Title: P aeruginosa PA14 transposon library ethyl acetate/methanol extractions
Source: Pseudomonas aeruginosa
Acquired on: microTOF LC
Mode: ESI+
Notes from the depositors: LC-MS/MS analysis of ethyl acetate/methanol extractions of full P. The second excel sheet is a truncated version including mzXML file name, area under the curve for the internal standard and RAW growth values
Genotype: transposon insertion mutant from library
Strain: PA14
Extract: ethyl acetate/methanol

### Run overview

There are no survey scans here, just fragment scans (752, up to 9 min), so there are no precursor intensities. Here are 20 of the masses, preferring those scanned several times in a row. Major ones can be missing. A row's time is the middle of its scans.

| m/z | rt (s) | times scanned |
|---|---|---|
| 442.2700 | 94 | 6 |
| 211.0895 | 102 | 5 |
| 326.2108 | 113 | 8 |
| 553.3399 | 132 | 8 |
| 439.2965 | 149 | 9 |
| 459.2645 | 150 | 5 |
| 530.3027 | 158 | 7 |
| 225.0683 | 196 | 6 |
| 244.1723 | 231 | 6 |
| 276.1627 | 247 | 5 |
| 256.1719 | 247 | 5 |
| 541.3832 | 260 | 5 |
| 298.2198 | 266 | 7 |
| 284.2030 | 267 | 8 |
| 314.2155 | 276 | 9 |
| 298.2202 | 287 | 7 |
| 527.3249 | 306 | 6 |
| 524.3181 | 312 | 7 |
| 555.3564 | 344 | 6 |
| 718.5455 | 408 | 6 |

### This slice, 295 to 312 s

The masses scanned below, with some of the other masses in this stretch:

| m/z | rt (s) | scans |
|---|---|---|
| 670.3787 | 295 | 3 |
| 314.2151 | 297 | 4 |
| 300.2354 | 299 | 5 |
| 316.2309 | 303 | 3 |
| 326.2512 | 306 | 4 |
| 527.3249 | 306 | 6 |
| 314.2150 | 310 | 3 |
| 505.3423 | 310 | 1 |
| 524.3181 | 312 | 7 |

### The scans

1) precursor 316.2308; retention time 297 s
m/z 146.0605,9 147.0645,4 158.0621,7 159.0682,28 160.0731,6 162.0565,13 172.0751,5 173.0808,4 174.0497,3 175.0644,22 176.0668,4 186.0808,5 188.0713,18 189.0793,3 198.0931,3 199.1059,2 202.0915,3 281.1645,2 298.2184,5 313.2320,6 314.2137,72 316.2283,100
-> Ion C20H30NO2+, likely [M+H]+ of C20H29NO2; structure open. (p = 0.96). Class: Quinolines and derivatives.
Peaks:
  146.0605: C9H8NO+
  162.0565: C9H8NO2+
  172.0751: C11H10NO+
  188.0713: C11H10NO2+
  298.2184: C20H28NO+ loss of H2O
  316.2283: C20H30NO2+ (precursor)
Structure candidates for C20H29NO2 [M+H]+, most likely first:
  0.46 1-hydroxy-2-undecylquinolin-4-one, CCCCCCCCCCCc1cc(=O)c2ccccc2n1O
  0.06 3-hydroxy-2-undecyl-1H-quinolin-4-one, CCCCCCCCCCCc1[nH]c2ccccc2c(=O)c1O
  0.04 2-decyl-1-hydroxy-3-methylquinolin-4-one, CCCCCCCCCCc1c(C)c(=O)c2ccccc2n1O
  0.44 not listed

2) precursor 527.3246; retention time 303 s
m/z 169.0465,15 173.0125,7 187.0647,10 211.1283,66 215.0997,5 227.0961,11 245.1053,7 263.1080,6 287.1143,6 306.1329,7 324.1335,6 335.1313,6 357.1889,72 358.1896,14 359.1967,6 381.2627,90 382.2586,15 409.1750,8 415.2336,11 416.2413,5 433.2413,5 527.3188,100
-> Likely Rha-C10-C10, CCCCCCCC(CC(=O)O)OC(=O)CC(CCCCCCC)OC1OC(C)C(O)C(O)C1O or a close isomer (C26H48O9, [M+Na]+). (p = 0.75). Class: Fatty Acyls.
Peaks:
  169.0465: C6H10NaO4+
  211.1283: C10H20NaO3+
  287.1143: C13H19O7+
  527.3188: C26H48NaO9+ (precursor)

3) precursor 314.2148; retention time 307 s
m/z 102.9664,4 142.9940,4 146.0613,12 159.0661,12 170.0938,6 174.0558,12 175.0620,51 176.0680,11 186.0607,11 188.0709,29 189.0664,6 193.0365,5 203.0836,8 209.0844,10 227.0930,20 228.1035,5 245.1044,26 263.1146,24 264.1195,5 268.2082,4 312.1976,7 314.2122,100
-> Ion C20H28NO2+, likely [M+H]+ of C20H27NO2; structure open.

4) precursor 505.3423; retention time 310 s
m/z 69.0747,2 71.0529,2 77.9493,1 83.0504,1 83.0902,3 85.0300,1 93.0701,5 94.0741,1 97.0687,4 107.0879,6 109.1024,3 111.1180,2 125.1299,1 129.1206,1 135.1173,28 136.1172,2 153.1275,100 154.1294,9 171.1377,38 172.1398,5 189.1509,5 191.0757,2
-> Elutes with scan 2, and together they fit one molecule, C26H48O9, as [M+Na]+ there and [M+H]+ here. Likely Rha-C10-C10, CCCCCCCC(CC(=O)O)OC(=O)CC(CCCCCCC)OC1OC(C)C(O)C(O)C1O or a close isomer (C26H48O9, [M+H]+). (p = 0.80). Class: Fatty Acyls.
Peaks:
  93.0701: C7H9+
  135.1173: C10H15+
  153.1275: C10H17O+
  171.1377: C10H19O2+

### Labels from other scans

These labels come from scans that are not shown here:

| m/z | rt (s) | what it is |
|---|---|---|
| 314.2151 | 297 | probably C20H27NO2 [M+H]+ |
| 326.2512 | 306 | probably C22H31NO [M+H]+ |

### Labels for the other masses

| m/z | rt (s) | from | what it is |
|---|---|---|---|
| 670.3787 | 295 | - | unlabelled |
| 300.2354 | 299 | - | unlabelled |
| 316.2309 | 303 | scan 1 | probably C20H29NO2 [M+H]+ |
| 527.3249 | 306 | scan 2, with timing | probably [M+Na]+ of the molecule that gives 505.3423 (likely Rha-C10-C10 or an isomer) |
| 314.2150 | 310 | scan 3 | probably C20H27NO2 [M+H]+ |
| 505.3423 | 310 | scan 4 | likely Rha-C10-C10 or an isomer, C26H48O9 [M+H]+ |
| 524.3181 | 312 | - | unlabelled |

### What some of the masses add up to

- At 310 s, 2 masses probably come from one molecule, likely Rha-C10-C10 or an isomer (C26H48O9): 505.3423 [M+H]+ and 527.3249 [M+Na]+.